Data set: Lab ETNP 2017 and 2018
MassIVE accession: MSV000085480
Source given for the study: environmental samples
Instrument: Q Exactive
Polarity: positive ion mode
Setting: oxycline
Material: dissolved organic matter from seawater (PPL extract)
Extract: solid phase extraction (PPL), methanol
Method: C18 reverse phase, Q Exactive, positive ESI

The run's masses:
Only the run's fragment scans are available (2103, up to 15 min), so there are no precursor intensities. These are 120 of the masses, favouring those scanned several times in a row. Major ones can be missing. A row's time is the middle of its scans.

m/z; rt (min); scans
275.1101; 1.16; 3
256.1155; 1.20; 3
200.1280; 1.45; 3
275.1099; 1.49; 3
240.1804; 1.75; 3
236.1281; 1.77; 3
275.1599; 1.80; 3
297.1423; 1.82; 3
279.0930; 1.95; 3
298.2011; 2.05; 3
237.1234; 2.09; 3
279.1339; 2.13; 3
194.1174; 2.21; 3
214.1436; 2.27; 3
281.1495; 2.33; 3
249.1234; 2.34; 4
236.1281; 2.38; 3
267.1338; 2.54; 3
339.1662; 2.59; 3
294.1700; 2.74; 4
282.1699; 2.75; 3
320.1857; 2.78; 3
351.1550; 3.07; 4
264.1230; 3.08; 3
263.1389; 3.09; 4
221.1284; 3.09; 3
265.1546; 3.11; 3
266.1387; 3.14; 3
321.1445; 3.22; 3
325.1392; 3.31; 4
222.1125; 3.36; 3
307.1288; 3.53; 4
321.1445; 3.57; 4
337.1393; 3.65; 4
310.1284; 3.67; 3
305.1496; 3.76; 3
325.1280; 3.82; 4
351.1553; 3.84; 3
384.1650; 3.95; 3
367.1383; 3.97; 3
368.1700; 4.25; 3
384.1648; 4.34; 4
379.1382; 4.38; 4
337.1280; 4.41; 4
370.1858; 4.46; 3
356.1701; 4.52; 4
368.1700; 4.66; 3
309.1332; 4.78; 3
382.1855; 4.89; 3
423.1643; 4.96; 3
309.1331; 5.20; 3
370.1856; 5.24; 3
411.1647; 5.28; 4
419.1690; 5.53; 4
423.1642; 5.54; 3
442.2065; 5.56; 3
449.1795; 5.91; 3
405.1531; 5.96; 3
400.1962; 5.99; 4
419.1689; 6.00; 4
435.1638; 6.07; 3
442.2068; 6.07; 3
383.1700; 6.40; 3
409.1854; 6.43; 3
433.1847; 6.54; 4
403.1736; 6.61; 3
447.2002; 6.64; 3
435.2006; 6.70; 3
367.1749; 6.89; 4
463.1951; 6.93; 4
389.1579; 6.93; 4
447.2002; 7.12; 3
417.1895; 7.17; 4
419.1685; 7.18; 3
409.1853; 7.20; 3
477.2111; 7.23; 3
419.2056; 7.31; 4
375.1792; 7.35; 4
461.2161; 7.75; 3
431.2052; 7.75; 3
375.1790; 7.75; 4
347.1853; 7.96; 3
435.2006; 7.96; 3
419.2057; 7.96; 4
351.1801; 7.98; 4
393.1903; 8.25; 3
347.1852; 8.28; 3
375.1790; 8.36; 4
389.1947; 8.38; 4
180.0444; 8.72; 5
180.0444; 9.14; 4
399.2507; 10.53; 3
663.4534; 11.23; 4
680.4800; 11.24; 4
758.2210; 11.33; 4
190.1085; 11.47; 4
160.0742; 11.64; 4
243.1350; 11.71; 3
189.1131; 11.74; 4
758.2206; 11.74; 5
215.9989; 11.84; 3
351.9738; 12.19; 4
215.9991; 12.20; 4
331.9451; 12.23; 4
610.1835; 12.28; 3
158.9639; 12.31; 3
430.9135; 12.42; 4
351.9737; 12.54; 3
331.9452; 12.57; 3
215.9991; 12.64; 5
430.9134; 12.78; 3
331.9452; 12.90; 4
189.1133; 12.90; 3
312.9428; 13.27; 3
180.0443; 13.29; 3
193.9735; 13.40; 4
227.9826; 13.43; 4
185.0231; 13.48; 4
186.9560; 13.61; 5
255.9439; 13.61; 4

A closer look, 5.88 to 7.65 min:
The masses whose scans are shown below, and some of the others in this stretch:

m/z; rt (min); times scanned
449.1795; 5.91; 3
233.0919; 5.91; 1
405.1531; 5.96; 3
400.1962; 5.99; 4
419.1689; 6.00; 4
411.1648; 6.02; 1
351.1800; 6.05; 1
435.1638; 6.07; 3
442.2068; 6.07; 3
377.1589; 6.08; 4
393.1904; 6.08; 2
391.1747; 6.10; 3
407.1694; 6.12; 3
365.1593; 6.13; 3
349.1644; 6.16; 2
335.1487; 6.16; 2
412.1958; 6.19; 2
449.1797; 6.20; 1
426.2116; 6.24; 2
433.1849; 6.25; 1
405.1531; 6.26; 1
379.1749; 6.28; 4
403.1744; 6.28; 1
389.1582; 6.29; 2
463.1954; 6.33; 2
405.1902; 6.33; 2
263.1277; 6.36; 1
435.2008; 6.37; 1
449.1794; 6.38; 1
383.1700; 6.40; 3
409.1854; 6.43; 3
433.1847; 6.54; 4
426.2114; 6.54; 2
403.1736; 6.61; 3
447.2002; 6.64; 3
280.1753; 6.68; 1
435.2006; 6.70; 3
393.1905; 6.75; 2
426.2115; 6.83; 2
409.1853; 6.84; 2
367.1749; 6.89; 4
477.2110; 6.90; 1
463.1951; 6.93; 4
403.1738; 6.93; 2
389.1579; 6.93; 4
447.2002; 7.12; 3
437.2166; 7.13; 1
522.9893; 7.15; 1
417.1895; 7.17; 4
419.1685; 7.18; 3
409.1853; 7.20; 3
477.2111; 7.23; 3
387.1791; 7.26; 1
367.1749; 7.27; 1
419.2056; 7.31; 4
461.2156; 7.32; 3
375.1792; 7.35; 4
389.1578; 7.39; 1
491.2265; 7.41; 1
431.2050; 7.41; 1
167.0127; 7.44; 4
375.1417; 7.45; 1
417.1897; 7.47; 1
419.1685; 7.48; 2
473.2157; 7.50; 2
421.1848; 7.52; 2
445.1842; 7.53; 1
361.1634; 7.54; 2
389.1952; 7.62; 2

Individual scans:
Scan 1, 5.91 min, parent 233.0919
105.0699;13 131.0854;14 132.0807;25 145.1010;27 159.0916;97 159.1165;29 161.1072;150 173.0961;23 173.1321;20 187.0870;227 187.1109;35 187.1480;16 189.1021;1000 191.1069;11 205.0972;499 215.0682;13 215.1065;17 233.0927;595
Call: Assigned product ions: 205.0972 C11H13N2O2+, 189.1021 C11H13N2O+, 187.0870 C11H11N2O+, 161.1072 C10H13N2+, 159.0916 C10H11N2+. Ion C12H13N2O3+, likely [M+H]+ of C12H12N2O3; structure open. Estimated probability 0.88. Class: Diazanaphthalenes.
Structure candidates for C12H12N2O3 [M+H]+, most likely first:
  4,6,7-trimethyl-3-oxoquinoxaline-2-carboxylic acid, Cc1cc2nc(C(=O)O)c(=O)n(C)c2cc1C, p=12%
  2-(6,7-dimethyl-3-oxo-4H-quinoxalin-2-yl)acetic acid, Cc1cc2nc(CC(=O)O)c(=O)[nH]c2cc1C, p=7%
  none of these, p=81%

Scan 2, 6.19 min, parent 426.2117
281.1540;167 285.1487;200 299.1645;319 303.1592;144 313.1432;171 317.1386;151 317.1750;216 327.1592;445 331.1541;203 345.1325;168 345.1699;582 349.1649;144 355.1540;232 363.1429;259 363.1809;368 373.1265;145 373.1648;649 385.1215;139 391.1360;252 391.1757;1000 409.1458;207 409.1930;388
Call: Ion C21H32NO8+, likely [M+NH4]+ of C21H28O8; structure open. Estimated probability 0.95.

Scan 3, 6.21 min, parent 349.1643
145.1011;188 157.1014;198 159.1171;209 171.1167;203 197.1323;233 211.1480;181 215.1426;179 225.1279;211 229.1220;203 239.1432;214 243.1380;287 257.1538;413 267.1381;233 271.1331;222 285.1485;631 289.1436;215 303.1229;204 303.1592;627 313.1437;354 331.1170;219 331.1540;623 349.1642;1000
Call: The ion is C19H25O6+. Estimated probability 1.00.

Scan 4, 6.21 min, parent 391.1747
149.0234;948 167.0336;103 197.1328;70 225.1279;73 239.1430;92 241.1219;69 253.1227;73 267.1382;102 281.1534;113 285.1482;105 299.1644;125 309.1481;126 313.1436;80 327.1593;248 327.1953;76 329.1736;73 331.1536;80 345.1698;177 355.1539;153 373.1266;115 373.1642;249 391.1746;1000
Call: Assigned ions: 373.1642 C21H25O6+, 327.1593 C20H23O4+, 149.0234 C8H5O3+. The ion is C21H27O7+. Estimated probability 1.00.

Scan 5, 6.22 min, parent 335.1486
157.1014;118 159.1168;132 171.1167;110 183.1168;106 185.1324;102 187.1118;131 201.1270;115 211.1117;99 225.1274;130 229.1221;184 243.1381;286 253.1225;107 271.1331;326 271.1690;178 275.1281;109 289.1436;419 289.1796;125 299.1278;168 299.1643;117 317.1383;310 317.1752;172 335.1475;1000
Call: The ion is C18H23O6+. Estimated probability 1.00.

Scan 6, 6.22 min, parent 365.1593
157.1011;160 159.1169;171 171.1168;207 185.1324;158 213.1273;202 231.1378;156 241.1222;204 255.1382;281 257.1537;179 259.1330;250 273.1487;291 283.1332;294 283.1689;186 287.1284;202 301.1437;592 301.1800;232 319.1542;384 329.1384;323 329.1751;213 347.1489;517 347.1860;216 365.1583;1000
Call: Peaks explained: 347.1489 C19H23O6+, 329.1384 C19H21O5+, 319.1542 C18H23O5+, 301.1437 C18H21O4+. The ion is C19H25O7+. Estimated probability 1.00.

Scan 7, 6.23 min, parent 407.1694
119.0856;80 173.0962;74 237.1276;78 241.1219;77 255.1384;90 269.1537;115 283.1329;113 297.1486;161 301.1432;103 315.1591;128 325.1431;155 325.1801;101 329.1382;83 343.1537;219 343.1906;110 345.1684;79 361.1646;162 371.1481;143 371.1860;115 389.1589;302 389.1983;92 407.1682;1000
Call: The ion is C21H27O8+. Estimated probability 0.98.

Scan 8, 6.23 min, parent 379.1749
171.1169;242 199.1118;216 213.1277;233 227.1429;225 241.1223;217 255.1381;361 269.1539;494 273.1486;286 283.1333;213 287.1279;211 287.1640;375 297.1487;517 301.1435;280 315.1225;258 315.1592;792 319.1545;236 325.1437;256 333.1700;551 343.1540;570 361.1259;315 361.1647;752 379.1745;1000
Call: Peaks explained: 361.1647 C20H25O6+, 343.1540 C20H23O5+, 333.1700 C19H25O5+, 315.1592 C19H23O4+, 297.1487 C19H21O3+, 269.1539 C18H21O2+. The ion is C20H27O7+. Estimated probability 1.00.

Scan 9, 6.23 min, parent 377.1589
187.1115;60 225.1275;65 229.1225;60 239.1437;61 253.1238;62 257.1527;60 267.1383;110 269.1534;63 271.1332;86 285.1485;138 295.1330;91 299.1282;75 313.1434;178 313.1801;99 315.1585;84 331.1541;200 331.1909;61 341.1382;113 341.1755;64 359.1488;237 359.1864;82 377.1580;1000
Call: Assigned product ions: 359.1488 C20H23O6+, 331.1541 C19H23O5+, 313.1434 C19H21O4+. The ion is C20H25O7+. Estimated probability 1.00.

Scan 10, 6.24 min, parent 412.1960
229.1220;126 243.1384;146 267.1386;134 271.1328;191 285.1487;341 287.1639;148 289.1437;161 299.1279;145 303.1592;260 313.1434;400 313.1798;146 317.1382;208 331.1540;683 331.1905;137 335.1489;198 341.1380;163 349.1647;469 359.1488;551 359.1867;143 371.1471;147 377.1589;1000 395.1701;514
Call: Assigned ions: 395.1701 C20H27O8+, 377.1589 C20H25O7+, 359.1488 C20H23O6+, 349.1647 C19H25O6+, 331.1540 C19H23O5+, 313.1434 C19H21O4+. Ion C20H30NO8+, likely [M+NH4]+ of C20H26O8; structure open. Estimated probability 0.98.

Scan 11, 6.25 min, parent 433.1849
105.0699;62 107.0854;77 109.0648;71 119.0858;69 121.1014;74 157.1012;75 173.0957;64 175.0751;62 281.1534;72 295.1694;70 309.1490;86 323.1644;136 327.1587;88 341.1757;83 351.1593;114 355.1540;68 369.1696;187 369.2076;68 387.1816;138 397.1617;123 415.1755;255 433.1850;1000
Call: Peaks explained: 415.1755 C23H27O7+, 387.1816 C22H27O6+, 369.1696 C22H25O5+. Best ion formula, uncertain: C23H29O8+. Estimated probability 0.75.

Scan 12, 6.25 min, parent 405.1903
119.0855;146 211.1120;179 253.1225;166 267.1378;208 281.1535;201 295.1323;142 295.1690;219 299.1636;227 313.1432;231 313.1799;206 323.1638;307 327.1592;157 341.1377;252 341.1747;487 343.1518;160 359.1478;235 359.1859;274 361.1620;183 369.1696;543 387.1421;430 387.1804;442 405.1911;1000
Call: Peaks explained: 387.1804 C22H27O6+, 369.1696 C22H25O5+, 341.1747 C21H25O4+. Ion C22H29O7+, likely [M+H]+ of C22H28O7; structure open. Estimated probability 0.83.

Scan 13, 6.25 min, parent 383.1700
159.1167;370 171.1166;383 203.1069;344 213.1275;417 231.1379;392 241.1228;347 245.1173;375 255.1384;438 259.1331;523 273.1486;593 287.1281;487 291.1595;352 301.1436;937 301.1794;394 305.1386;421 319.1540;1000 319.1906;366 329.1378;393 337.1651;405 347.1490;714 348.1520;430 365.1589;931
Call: Peaks explained: 365.1589 C19H25O7+, 347.1490 C19H23O6+, 319.1540 C18H23O5+, 301.1436 C18H21O4+. The ion is C19H27O8+. Estimated probability 1.00.

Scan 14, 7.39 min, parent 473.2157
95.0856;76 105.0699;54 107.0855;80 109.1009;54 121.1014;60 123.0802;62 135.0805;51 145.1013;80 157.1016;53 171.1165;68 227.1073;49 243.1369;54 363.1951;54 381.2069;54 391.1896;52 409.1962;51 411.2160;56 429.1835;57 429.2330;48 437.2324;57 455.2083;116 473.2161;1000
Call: Best ion formula, uncertain: C26H33O8+. Another ion of the same compound would help confirm this. Estimated probability 0.68.

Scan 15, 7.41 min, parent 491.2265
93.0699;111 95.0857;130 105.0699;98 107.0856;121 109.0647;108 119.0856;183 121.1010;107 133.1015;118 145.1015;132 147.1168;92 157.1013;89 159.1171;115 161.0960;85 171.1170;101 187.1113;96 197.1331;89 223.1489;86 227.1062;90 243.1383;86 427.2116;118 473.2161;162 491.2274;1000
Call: Fragments: 473.2161 C26H33O8+, 145.1015 C11H13+, 119.0856 C9H11+, 95.0857 C7H11+. Best ion formula, uncertain: C26H35O9+. Estimated probability 0.85.

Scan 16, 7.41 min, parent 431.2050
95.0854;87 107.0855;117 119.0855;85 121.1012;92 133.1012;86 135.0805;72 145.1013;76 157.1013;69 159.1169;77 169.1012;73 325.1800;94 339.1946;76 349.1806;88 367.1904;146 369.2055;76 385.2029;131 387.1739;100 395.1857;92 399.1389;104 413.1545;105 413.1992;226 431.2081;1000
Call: Assigned product ions: 367.1904 C23H27O4+, 325.1800 C21H25O3+, 107.0855 C8H11+. Ion C24H31O7+, likely [M+H]+ of C24H30O7; structure open. Estimated probability 0.89.

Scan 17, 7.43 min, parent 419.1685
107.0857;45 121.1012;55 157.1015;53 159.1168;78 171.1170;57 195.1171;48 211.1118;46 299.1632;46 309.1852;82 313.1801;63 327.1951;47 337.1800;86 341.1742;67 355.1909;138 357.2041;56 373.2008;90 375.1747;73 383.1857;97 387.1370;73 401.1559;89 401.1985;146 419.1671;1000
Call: Fragments with one fitting formula: 171.1170 C13H15+, 159.1168 C12H15+, 157.1015 C12H13+, 121.1012 C9H13+, 107.0857 C8H11+. No formula scored well. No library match.

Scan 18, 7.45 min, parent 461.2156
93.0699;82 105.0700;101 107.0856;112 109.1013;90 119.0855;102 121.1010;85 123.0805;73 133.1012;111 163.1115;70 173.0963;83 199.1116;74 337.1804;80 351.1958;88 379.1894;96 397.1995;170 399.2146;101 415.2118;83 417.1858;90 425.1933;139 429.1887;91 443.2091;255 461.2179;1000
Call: Neutral losses: CH4O to 429.1887, 2 H2O to 425.1933, CH2O2 + H2O to 397.1995. Ion C25H33O8+, likely [M+H]+ of C25H32O8; structure open. A better scan would help confirm this. Estimated probability 0.72.

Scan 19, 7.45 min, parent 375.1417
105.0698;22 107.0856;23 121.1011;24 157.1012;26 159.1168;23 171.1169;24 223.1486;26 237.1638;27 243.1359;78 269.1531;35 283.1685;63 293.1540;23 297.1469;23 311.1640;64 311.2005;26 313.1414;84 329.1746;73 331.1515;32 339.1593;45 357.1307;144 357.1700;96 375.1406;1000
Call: Assigned product ions: 357.1307 C18H22NaO6+, 313.1414 C17H22NaO4+, 243.1359 C14H20NaO2+. The ion is C18H24NaO7+. Estimated probability 0.93.

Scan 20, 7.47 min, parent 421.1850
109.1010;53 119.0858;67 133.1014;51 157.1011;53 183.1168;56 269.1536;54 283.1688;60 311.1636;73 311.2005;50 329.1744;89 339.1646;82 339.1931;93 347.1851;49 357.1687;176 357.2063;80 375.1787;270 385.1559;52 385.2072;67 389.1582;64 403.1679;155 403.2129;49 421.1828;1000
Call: Neutral losses: CH4O to 389.1582, HCl to 385.2072, CH2O2 to 375.1787, CH2O2 + H2O to 357.1687. Fragments with one fitting formula: 157.1011 C12H13+, 133.1014 C10H13+, 119.0858 C9H11+, 109.1010 C8H13+. No formula scored well. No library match.

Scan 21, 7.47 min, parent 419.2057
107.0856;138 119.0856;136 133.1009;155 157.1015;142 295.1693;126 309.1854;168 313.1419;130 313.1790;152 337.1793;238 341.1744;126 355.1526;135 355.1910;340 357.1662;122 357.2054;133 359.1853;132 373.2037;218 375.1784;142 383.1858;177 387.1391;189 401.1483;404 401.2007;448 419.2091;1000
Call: Neutral losses: 2 H2O to 383.1858, C2H4O2 to 359.1853, CH2O2 + H2O to 355.1910. Peaks explained: 355.1910 C22H27O4+, 337.1793 C22H25O3+. The ion is C23H31O7+. Estimated probability 0.99.

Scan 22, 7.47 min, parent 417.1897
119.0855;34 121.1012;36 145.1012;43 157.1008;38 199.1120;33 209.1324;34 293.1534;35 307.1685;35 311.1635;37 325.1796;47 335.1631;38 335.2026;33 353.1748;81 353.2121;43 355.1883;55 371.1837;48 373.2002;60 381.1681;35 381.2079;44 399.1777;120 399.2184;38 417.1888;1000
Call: Neutral losses: 2 H2O to 381.1681, CO2 to 373.2002, CH2O2 to 371.1837, CH2O2 + H2O to 353.1748. The ion is C23H29O7+. A better scan would help confirm this. Estimated probability 0.93.

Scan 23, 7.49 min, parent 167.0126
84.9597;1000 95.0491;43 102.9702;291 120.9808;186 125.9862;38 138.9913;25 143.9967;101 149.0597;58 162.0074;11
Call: Reads as inorganic or metal-containing ion. Estimated probability 0.80.

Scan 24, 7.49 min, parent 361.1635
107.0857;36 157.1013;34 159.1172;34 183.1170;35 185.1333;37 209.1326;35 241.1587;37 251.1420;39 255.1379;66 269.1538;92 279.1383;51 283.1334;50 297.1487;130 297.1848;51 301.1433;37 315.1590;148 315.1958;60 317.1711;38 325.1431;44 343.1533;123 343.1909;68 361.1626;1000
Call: Neutral losses: H2O to 343.1533, 2 H2O to 325.1431, CH2O2 to 315.1590, CH2O2 + H2O to 297.1487. Fragments: 315.1590 C19H23O4+, 297.1487 C19H21O3+. Ion C20H25O6+, likely [M+H]+ of C20H24O6; structure open. Estimated probability 0.87.

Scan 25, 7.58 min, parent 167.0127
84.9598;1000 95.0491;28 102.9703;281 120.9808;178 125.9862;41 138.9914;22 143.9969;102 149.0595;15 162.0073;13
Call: Reads as inorganic or metal-containing ion. Estimated probability 0.80.

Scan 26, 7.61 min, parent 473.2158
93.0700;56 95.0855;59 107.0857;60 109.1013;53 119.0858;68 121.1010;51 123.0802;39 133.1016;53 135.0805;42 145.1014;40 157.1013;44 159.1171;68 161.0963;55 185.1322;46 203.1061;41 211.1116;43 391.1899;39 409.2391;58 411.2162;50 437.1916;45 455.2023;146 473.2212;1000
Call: Fragments with one fitting formula: 159.1171 C12H15+, 119.0858 C9H11+, 107.0857 C8H11+, 95.0855 C7H11+, 93.0700 C7H9+. Candidate ion formulas, none certain: C24H34NaO8+, score 0.08. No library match.

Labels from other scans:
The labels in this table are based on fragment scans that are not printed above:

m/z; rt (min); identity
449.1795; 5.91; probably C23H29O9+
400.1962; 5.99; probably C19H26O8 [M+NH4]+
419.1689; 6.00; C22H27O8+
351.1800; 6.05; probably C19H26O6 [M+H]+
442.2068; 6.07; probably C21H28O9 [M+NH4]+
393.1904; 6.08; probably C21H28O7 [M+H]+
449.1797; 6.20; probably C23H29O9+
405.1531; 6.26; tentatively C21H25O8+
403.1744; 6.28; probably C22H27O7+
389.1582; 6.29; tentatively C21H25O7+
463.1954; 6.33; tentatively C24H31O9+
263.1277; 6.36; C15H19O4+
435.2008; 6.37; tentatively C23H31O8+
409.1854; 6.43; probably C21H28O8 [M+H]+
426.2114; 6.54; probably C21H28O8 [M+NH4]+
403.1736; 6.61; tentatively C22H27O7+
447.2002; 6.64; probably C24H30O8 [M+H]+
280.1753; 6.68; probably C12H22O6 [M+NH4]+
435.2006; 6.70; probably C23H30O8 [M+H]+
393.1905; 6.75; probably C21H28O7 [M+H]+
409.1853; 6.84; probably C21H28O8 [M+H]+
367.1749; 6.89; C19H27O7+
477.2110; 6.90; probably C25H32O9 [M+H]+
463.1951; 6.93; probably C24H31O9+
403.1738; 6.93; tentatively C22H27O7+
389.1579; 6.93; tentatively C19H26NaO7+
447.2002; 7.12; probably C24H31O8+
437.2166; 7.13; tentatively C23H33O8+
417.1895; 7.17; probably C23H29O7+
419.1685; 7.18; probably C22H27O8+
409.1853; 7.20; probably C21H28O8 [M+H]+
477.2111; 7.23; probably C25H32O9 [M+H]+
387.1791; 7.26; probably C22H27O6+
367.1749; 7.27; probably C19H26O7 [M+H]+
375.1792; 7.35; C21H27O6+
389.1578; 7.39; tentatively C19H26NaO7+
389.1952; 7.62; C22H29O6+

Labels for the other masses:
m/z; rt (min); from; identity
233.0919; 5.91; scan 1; probably C12H12N2O3 [M+H]+
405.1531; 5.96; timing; probably [M+Na]+ of the molecule that gives 400.1962 (C19H26O8)
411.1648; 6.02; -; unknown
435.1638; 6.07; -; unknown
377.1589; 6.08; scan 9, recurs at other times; C20H25O7+ (perhaps background, or a peak's tail)
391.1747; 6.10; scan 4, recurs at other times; C21H27O7+ (perhaps background, or a peak's tail)
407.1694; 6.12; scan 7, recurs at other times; C21H27O8+ (perhaps background, or a peak's tail)
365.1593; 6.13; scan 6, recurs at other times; C19H25O7+ (perhaps background, or a peak's tail)
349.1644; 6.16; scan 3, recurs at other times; C19H25O6+ (perhaps background, or a peak's tail)
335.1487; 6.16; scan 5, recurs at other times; C18H23O6+ (perhaps background, or a peak's tail)
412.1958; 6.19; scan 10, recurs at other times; probably C20H26O8 [M+NH4]+ (perhaps background, or a peak's tail)
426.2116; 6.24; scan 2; probably C21H28O8 [M+NH4]+
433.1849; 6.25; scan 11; tentatively C23H29O8+
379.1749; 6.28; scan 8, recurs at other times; C20H27O7+ (perhaps background, or a peak's tail)
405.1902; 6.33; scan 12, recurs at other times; probably C22H28O7 [M+H]+ (perhaps background, or a peak's tail)
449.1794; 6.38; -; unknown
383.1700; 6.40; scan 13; C19H27O8+
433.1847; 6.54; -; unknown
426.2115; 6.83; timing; probably [M+NH4]+ of the molecule that gives 409.1853 (C21H28O8)
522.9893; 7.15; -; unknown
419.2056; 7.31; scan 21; C23H31O7+
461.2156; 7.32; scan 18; probably C25H32O8 [M+H]+
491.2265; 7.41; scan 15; tentatively C26H35O9+
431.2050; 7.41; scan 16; probably C24H30O7 [M+H]+
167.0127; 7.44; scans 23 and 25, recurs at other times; probably an inorganic or metal-containing ion (perhaps background, or a peak's tail)
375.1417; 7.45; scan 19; C18H24NaO7+
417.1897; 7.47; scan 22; probably C23H29O7+
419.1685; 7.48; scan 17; unknown
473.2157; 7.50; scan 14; tentatively C26H33O8+
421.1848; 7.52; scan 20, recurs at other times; unknown (perhaps background, or a peak's tail)
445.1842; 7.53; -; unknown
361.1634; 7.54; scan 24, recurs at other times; probably C20H24O6 [M+H]+ (perhaps background, or a peak's tail)

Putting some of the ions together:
- At 5.99 min, 2 masses probably come from one molecule, C19H26O8: 400.1962 [M+NH4]+ and 405.1531 [M+Na]+.
- At 6.84 min, 2 masses probably come from one molecule, C21H28O8: 409.1853 [M+H]+ and 426.2115 [M+NH4]+.